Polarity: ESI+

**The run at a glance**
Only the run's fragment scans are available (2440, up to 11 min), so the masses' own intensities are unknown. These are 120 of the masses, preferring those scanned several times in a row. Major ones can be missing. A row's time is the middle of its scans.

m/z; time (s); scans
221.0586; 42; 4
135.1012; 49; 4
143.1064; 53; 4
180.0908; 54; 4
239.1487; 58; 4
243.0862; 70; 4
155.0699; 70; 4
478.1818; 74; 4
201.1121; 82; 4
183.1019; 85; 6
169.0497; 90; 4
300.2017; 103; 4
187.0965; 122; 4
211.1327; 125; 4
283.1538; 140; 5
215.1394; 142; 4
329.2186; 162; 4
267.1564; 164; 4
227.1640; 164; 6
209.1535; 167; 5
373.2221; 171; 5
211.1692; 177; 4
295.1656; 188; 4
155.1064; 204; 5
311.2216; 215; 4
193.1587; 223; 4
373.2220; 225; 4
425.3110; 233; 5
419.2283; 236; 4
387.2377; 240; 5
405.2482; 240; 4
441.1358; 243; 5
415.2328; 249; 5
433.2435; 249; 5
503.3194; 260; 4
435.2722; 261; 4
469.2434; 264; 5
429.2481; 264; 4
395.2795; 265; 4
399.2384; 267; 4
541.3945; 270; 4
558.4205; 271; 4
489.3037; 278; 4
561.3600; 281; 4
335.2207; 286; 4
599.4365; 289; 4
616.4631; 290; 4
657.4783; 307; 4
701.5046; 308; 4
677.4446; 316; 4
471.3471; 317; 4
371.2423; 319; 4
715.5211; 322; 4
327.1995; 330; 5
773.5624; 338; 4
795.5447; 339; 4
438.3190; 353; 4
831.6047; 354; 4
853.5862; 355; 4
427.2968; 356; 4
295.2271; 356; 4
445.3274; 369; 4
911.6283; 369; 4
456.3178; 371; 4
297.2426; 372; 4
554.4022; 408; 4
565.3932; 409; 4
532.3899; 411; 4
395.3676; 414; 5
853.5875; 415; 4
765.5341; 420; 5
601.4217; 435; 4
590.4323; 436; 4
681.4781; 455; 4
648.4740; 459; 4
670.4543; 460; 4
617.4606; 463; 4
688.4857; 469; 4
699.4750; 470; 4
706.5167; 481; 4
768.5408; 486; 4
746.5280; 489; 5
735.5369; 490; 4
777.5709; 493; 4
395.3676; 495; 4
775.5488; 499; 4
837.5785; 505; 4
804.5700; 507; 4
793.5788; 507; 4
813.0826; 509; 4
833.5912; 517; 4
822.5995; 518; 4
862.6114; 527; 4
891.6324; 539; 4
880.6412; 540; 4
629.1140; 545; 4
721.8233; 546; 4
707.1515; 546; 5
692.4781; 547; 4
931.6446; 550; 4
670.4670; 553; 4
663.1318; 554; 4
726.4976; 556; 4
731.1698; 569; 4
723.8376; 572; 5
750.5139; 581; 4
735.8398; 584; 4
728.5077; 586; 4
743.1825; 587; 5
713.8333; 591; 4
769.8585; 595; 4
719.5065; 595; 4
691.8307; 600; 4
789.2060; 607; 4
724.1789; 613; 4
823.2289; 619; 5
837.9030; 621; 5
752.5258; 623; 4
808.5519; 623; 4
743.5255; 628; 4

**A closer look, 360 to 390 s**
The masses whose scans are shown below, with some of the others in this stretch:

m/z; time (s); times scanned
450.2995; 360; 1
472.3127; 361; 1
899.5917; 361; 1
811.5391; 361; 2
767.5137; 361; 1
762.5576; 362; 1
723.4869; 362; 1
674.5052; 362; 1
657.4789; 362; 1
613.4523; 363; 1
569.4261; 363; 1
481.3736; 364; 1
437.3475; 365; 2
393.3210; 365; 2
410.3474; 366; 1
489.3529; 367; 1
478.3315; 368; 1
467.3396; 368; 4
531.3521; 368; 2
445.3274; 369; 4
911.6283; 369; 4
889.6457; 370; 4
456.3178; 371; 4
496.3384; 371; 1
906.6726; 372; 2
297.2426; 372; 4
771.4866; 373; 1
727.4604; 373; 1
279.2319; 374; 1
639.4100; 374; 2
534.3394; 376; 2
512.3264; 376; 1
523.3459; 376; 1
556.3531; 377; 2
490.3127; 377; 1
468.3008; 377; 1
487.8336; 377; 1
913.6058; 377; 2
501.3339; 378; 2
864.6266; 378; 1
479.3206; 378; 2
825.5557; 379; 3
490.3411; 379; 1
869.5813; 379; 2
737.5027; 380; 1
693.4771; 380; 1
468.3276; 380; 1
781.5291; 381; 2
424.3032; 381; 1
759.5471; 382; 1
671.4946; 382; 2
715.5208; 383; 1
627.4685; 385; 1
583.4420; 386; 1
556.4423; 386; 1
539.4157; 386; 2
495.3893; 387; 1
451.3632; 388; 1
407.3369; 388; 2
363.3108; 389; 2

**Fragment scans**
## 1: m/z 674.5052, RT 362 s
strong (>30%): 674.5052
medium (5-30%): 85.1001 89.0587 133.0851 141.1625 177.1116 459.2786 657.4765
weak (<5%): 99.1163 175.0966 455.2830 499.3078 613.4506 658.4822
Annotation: Ion C33H72NO12+, likely [M+NH4]+ of C33H68O12; structure open. Class: Organooxygen compounds.
Assigned peaks: 85.1001: C6H13+; 89.0587: C4H9O2+; 99.1163: C7H15+; 133.0851: C6H13O3+; 141.1625: C10H21+; 175.0966: C8H15O4+; 177.1116: C8H17O4+; 459.2786: C20H43O11+; 613.4506: C31H65O11+ (C2H7NO lost); 657.4765: C33H69O12+ (NH3 lost); 674.5052: C33H72NO12+ precursor
Ranked candidates for C33H68O12 [M+NH4]+: CCCCCCCCCCOCC(C)OCCOCCOCCOCCOCCOCCOCCOCCOCCOCCO (in silico) 0.14; something else 0.86

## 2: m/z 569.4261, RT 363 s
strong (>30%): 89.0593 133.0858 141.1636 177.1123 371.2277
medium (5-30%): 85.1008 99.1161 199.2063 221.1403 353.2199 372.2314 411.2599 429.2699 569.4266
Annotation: Ion C29H61O10+, likely [M+H]+ of C29H60O10; structure open. Class: Organooxygen compounds.
Assigned peaks: 85.1008: C6H13+; 89.0593: C4H9O2+; 99.1161: C7H15+; 133.0858: C6H13O3+; 141.1636: C10H21+; 177.1123: C8H17O4+; 371.2277: C16H35O9+; 569.4266: C29H61O10+ precursor
Ranked candidates for C29H60O10 [M+H]+: CCCCCCCCCCOCC(C)OCCOCCOCCOCCOCCOCCOCCOCCO (in silico) 0.11; something else 0.89

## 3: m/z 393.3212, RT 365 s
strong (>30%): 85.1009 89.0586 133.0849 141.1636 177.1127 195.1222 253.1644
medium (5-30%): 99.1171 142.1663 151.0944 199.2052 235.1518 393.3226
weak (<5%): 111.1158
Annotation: Ion C21H45O6+, likely [M+H]+ of C21H44O6; structure open. Class: Organooxygen compounds.
Assigned peaks: 85.1009: C6H13+; 99.1171: C7H15+; 111.1158: C8H15+; 141.1636: C10H21+; 195.1222: C8H19O5+; 199.2052: C13H27O+; 253.1644: C11H25O6+; 393.3226: C21H45O6+ precursor
Ranked candidates for C21H44O6 [M+H]+: CCCCCCCCCCOCC(C)OCCOCCOCCOCCO (in silico) 0.14; something else 0.86

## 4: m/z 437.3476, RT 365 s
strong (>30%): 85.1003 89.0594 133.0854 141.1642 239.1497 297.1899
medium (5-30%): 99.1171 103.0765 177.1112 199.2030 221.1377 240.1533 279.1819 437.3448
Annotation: Ion C23H49O7+, likely [M+H]+ of C23H48O7; structure open. Class: Organooxygen compounds.
Assigned peaks: 85.1003: C6H13+; 89.0594: C4H9O2+; 99.1171: C7H15+; 133.0854: C6H13O3+; 141.1642: C10H21+; 177.1112: C8H17O4+; 221.1377: C10H21O5+; 297.1899: C13H29O7+; 437.3448: C23H49O7+ precursor
Ranked candidates for C23H48O7 [M+H]+: CCCCCCCCCCOCC(C)OCCOCCOCCOCCOCCO (in silico) 0.16; something else 0.84

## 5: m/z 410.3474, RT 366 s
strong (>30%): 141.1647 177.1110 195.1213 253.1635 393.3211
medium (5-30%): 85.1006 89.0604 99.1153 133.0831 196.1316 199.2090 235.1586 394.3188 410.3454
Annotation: Comes out with scan 3, and the two masses fit one molecule, C21H44O6, as [M+H]+ there and [M+NH4]+ here. That would make the ion C21H48NO6+.
Assigned peaks: 85.1006: C6H13+; 195.1213: C8H19O5+; 253.1635: C11H25O6+; 393.3211: C21H45O6+ (NH3 lost); 410.3454: C21H48NO6+ precursor

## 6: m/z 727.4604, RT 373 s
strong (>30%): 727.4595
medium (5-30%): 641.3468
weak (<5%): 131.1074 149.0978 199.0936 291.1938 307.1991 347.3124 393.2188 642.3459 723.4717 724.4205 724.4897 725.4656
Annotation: Ion formula probably C39H67O12+. This scan alone may not settle the call.

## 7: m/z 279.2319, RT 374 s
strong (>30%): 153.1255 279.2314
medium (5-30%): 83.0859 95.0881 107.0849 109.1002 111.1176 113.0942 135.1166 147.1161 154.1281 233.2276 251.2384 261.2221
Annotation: The ion is C18H31O2+.

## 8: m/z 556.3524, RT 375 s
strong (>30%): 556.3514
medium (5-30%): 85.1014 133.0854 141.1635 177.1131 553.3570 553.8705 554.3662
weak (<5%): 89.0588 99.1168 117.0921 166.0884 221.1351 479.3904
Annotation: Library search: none. No confident formula. Low-mass fragments fit 141.1635 C10H21+, 133.0854 C6H13O3+, 99.1168 C7H15+, 85.1014 C6H13+. Often a marker: 133.0854 (polyethylene glycol unit); isomers are possible.

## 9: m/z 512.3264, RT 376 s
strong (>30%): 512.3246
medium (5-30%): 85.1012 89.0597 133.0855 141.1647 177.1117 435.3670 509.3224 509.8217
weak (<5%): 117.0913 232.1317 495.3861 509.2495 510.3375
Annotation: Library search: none. No confident formula. Low-mass fragments fit 133.0855 C6H13O3+, 89.0597 C4H9O2+, 85.1012 C6H13+. Often a marker: 133.0855 (polyethylene glycol unit), 89.0597 (polyethylene glycol unit); isomers are possible.

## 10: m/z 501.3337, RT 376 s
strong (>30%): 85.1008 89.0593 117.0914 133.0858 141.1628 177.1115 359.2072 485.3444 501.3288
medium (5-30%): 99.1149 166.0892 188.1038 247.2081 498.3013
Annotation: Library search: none. No confident formula. Low-mass fragments fit 133.0858 C6H13O3+, 89.0593 C4H9O2+, 85.1008 C6H13+. Often a marker: 133.0858 (polyethylene glycol unit), 89.0593 (polyethylene glycol unit); isomers are possible.

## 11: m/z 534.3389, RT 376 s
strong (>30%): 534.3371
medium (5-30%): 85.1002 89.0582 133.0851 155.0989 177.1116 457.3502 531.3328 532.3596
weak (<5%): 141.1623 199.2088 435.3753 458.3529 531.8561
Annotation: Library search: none. No confident formula. Low-mass fragments fit 133.0851 C6H13O3+. Often a marker: 133.0851 (polyethylene glycol unit); isomers are possible.

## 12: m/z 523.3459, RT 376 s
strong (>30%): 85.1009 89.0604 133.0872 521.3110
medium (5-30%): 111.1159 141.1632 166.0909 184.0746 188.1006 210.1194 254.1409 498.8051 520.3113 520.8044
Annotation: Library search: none. No confident formula. Low-mass fragments fit 141.1632 C10H21+, 85.1009 C6H13+.

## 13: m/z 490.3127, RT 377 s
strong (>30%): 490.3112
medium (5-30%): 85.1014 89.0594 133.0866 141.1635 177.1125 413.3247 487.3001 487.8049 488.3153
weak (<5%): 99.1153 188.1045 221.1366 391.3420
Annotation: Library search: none. No confident formula. Low-mass fragments fit 141.1635 C10H21+, 89.0594 C4H9O2+, 85.1014 C6H13+. Often a marker: 89.0594 (polyethylene glycol unit); isomers are possible.

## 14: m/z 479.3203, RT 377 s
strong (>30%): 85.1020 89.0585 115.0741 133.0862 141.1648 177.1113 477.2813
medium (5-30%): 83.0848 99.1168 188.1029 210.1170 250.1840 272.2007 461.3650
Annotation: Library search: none. No confident formula. Low-mass fragments fit 99.1168 C7H15+.

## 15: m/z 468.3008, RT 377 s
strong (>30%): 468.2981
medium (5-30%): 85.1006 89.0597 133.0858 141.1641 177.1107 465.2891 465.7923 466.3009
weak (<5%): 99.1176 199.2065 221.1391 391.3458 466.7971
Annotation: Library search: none. No confident formula. Low-mass fragments fit 133.0858 C6H13O3+, 89.0597 C4H9O2+, 85.1006 C6H13+. Often a marker: 133.0858 (polyethylene glycol unit), 89.0597 (polyethylene glycol unit); isomers are possible.

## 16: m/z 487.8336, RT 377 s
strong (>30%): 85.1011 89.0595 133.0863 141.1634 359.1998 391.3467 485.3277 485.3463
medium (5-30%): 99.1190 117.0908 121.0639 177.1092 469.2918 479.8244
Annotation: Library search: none. No confident formula. Low-mass fragments fit 141.1634 C10H21+, 117.0908 C6H13O2+, 89.0595 C4H9O2+, 85.1011 C6H13+. Often a marker: 89.0595 (polyethylene glycol unit); isomers are possible.

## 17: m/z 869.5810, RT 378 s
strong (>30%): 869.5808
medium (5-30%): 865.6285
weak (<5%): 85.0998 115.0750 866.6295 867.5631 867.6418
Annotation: Ion formula probably C42H86NaO16+. Another ion of the same compound would help confirm this.

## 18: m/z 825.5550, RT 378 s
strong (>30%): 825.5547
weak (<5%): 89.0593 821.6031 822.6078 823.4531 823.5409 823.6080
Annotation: Ion formula probably C40H82NaO15+. Another ion of the same compound would help confirm this.

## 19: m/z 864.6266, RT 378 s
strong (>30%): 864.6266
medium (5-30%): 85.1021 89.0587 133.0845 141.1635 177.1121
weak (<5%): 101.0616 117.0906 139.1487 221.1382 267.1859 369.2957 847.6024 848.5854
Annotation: Ion formula probably C42H90NO16+. This scan alone may not settle the call.

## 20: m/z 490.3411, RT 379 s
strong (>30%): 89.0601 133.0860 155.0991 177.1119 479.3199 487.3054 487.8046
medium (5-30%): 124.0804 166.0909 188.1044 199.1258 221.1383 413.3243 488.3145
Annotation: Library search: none. No confident formula. Low-mass fragments fit 133.0860 C6H13O3+. Often a marker: 133.0860 (polyethylene glycol unit); isomers are possible.

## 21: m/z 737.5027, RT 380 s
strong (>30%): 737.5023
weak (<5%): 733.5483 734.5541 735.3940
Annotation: Ion formula probably C36H74NaO13+. This scan alone may not settle the call.

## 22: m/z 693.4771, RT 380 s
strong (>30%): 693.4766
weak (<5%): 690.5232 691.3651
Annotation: Ion formula probably C34H70NaO12+. Another ion of the same compound would help confirm this.

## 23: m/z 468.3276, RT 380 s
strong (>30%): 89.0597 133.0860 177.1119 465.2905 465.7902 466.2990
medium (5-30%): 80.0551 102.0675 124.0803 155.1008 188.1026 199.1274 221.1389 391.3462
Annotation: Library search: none. No confident formula. Low-mass fragments fit 133.0860 C6H13O3+, 89.0597 C4H9O2+. Often a marker: 133.0860 (polyethylene glycol unit), 89.0597 (polyethylene glycol unit); isomers are possible.

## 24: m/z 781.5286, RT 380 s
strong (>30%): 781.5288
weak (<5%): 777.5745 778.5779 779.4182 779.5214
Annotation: Ion formula probably C38H78NaO14+. Another ion of the same compound would help confirm this.

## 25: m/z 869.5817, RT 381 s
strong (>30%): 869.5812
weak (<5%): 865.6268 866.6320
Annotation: Ion formula probably C42H86NaO16+. Another ion of the same compound would help confirm this.

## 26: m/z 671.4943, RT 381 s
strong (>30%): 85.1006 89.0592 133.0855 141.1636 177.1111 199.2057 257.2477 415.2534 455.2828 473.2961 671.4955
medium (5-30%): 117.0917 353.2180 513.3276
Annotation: Ion C34H71O12+, likely [M+H]+ of C34H70O12; structure open. Class: Organooxygen compounds.
Assigned peaks: 85.1006: C6H13+; 89.0592: C4H9O2+; 117.0917: C6H13O2+; 133.0855: C6H13O3+; 141.1636: C10H21+; 177.1111: C8H17O4+; 199.2057: C13H27O+; 257.2477: C16H33O2+; 415.2534: C18H39O10+; 455.2828: C21H43O10+; 671.4955: C34H71O12+ precursor
Ranked candidates for C34H70O12 [M+H]+: CCCCCCCCCCCCOCCOCCOCCOCCOCCOCCOCCOCCOCCOCCOCCO 0.38; something else 0.62

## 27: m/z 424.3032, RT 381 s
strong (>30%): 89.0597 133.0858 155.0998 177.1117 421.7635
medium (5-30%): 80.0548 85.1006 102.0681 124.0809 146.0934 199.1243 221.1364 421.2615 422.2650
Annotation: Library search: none. No confident formula. Low-mass fragments fit 133.0858 C6H13O3+, 89.0597 C4H9O2+, 85.1006 C6H13+. Often a marker: 133.0858 (polyethylene glycol unit), 89.0597 (polyethylene glycol unit); isomers are possible.

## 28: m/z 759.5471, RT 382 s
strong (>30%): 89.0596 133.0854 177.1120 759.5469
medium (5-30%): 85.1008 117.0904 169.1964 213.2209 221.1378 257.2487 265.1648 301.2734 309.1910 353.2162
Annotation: [M+H]+ of C38H78O14; a weak lead is CCCCCCCCCCCCOCCOCCOCCOCCOCCOCCOCCOCCOCCOCCOCCOCCOCCO or something close to it. Class: Organooxygen compounds.
Assigned peaks: 85.1008: C6H13+; 89.0596: C4H9O2+; 117.0904: C6H13O2+; 133.0854: C6H13O3+; 177.1120: C8H17O4+; 213.2209: C14H29O+; 221.1378: C10H21O5+; 265.1648: C12H25O6+; 301.2734: C18H37O3+; 353.2162: C16H33O8+; 759.5469: C38H79O14+ precursor
Ranked candidates for C38H78O14 [M+H]+: CCCCCCCCCCCCOCCOCCOCCOCCOCCOCCOCCOCCOCCOCCOCCOCCOCCO 0.38; something else 0.62

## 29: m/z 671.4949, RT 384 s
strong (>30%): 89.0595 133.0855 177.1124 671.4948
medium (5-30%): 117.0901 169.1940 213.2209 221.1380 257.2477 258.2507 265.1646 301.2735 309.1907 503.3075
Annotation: Ion C34H71O12+, likely [M+H]+ of C34H70O12; structure open. Class: Organooxygen compounds.
Assigned peaks: 89.0595: C4H9O2+; 117.0901: C6H13O2+; 133.0855: C6H13O3+; 169.1940: C12H25+; 177.1124: C8H17O4+; 213.2209: C14H29O+; 221.1380: C10H21O5+; 257.2477: C16H33O2+; 265.1646: C12H25O6+; 301.2735: C18H37O3+; 309.1907: C14H29O7+; 671.4948: C34H71O12+ precursor
Ranked candidates for C34H70O12 [M+H]+: CCCCCCCCCCCCOCCOCCOCCOCCOCCOCCOCCOCCOCCOCCOCCO 0.45; something else 0.55

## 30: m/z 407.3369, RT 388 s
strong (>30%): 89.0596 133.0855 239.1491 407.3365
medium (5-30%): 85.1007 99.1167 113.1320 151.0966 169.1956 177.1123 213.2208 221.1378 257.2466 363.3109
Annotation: Laureth-5, C22H46O6, [M+H]+, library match (level 2). SMILES CCCCCCCCCCCCOCCOCCOCCOCCOCCO The spectrum does not place double bonds or branches. Compound class: Organooxygen compounds.
Assigned peaks: 85.1007: C6H13+; 99.1167: C7H15+; 113.1320: C8H17+; 151.0966: C6H15O4+; 169.1956: C12H25+; 239.1491: C10H23O6+; 407.3365: C22H47O6+ precursor

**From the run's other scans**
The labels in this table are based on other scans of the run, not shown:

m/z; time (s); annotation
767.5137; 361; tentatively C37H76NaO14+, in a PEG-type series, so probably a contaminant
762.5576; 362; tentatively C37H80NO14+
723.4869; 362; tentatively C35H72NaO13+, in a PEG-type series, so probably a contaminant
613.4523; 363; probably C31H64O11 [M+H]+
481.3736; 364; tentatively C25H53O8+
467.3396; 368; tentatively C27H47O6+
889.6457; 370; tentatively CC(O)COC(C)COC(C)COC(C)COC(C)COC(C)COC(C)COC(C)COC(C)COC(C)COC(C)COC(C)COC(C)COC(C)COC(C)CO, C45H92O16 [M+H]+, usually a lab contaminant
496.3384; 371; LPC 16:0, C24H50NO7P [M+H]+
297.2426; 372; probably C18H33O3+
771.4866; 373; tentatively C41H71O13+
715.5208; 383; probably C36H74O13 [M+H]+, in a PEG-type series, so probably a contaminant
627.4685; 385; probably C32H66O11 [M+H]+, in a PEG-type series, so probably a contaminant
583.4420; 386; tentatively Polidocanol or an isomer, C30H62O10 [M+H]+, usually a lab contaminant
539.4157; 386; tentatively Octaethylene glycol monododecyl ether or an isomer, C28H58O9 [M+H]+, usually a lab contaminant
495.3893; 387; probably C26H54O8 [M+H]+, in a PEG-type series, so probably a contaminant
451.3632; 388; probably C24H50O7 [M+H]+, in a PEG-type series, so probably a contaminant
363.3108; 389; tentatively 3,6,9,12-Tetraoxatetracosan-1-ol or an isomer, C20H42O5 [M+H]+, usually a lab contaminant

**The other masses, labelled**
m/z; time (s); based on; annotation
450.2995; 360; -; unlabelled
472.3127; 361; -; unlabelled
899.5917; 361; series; probably a PEG-type polymer or detergent, one of a series 44.026 Da apart in neutral mass
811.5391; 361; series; probably a PEG-type polymer or detergent, one of a series 44.026 Da apart in neutral mass
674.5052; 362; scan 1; probably C33H68O12 [M+NH4]+
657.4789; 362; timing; probably [M+H]+ of the molecule that gives 674.5052 (C33H68O12)
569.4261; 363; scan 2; probably C29H60O10 [M+H]+
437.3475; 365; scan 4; probably C23H48O7 [M+H]+
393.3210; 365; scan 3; probably C21H44O6 [M+H]+
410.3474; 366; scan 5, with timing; probably [M+NH4]+ of the molecule that gives 393.3210 (C21H44O6)
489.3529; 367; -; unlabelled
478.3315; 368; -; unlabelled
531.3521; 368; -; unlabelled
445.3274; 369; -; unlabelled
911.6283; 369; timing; probably [M+Na]+ of the molecule that gives 889.6457 (C45H92O16), usually a lab contaminant
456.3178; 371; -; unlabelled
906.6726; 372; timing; probably [M+NH4]+ of the molecule that gives 889.6457 (C45H92O16), usually a lab contaminant
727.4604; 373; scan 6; tentatively C39H67O12+
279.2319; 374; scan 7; probably C18H31O2+
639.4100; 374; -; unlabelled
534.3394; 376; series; probably a PEG-type polymer or detergent, one of a series 44.026 Da apart in neutral mass
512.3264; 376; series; probably a PEG-type polymer or detergent, one of a series 44.026 Da apart in neutral mass
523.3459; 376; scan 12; unlabelled
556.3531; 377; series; probably a PEG-type polymer or detergent, one of a series 44.026 Da apart in neutral mass
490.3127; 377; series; probably a PEG-type polymer or detergent, one of a series 44.026 Da apart in neutral mass
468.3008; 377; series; probably a PEG-type polymer or detergent, one of a series 44.026 Da apart in neutral mass
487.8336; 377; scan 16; unlabelled
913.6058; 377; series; probably a PEG-type polymer or detergent, one of a series 44.026 Da apart in neutral mass
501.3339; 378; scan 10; unlabelled
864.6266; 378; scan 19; tentatively C42H90NO16+
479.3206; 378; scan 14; unlabelled
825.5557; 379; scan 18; tentatively C40H82NaO15+, in a PEG-type series, so probably a contaminant
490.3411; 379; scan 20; unlabelled
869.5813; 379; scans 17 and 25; tentatively C42H86NaO16+, in a PEG-type series, so probably a contaminant
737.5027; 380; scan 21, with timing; probably [M+Na]+ of the molecule that gives 715.5208 (C36H74O13), in a PEG-type series, so probably a contaminant
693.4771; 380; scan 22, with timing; probably [M+Na]+ of the molecule that gives 671.4946 (C34H70O12), in a PEG-type series, so probably a contaminant
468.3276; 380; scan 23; unlabelled
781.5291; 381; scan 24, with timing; probably [M+Na]+ of the molecule that gives 759.5471 (C38H78O14), usually a lab contaminant
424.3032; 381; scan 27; unlabelled
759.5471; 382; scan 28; tentatively CCCCCCCCCCCCOCCOCCOCCOCCOCCOCCOCCOCCOCCOCCOCCOCCOCCO or an isomer, C38H78O14 [M+H]+, usually a lab contaminant
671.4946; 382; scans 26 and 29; probably C34H70O12 [M+H]+, in a PEG-type series, so probably a contaminant
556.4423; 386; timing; probably [M+NH4]+ of the molecule that gives 539.4157 (tentatively Octaethylene glycol monododecyl ether or an isomer), usually a lab contaminant
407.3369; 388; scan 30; putatively Laureth-5 or an isomer, C22H46O6 [M+H]+, usually a lab contaminant

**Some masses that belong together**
- At 362 s, 2 masses probably come from one molecule, C33H68O12: 674.5052 [M+NH4]+ and 657.4789 [M+H]+.
- At 365 s, 2 masses probably come from one molecule, C21H44O6: 393.3210 [M+H]+ and 410.3474 [M+NH4]+.
- At 370 s, 3 masses probably come from one molecule, tentatively CC(O)COC(C)COC(C)COC(C)COC(C)COC(C)COC(C)COC(C)COC(C)COC(C)COC(C)COC(C)COC(C)COC(C)COC(C)CO (C45H92O16), usually a lab contaminant: 889.6457 [M+H]+, 911.6283 [M+Na]+ and 906.6726 [M+NH4]+.
- At 382 s, 2 masses probably come from one molecule, tentatively CCCCCCCCCCCCOCCOCCOCCOCCOCCOCCOCCOCCOCCOCCOCCOCCOCCO or an isomer (C38H78O14), usually a lab contaminant: 759.5471 [M+H]+ and 781.5291 [M+Na]+.
- At 382 s, 2 masses probably come from one molecule, C34H70O12, in a PEG-type series, so probably a contaminant: 671.4946 [M+H]+ and 693.4771 [M+Na]+.
- At 383 s, 2 masses probably come from one molecule, C36H74O13, in a PEG-type series, so probably a contaminant: 715.5208 [M+H]+ and 737.5027 [M+Na]+.
- At 386 s, 2 masses probably come from one molecule, tentatively Octaethylene glycol monododecyl ether or an isomer (C28H58O9), usually a lab contaminant: 539.4157 [M+H]+ and 556.4423 [M+NH4]+.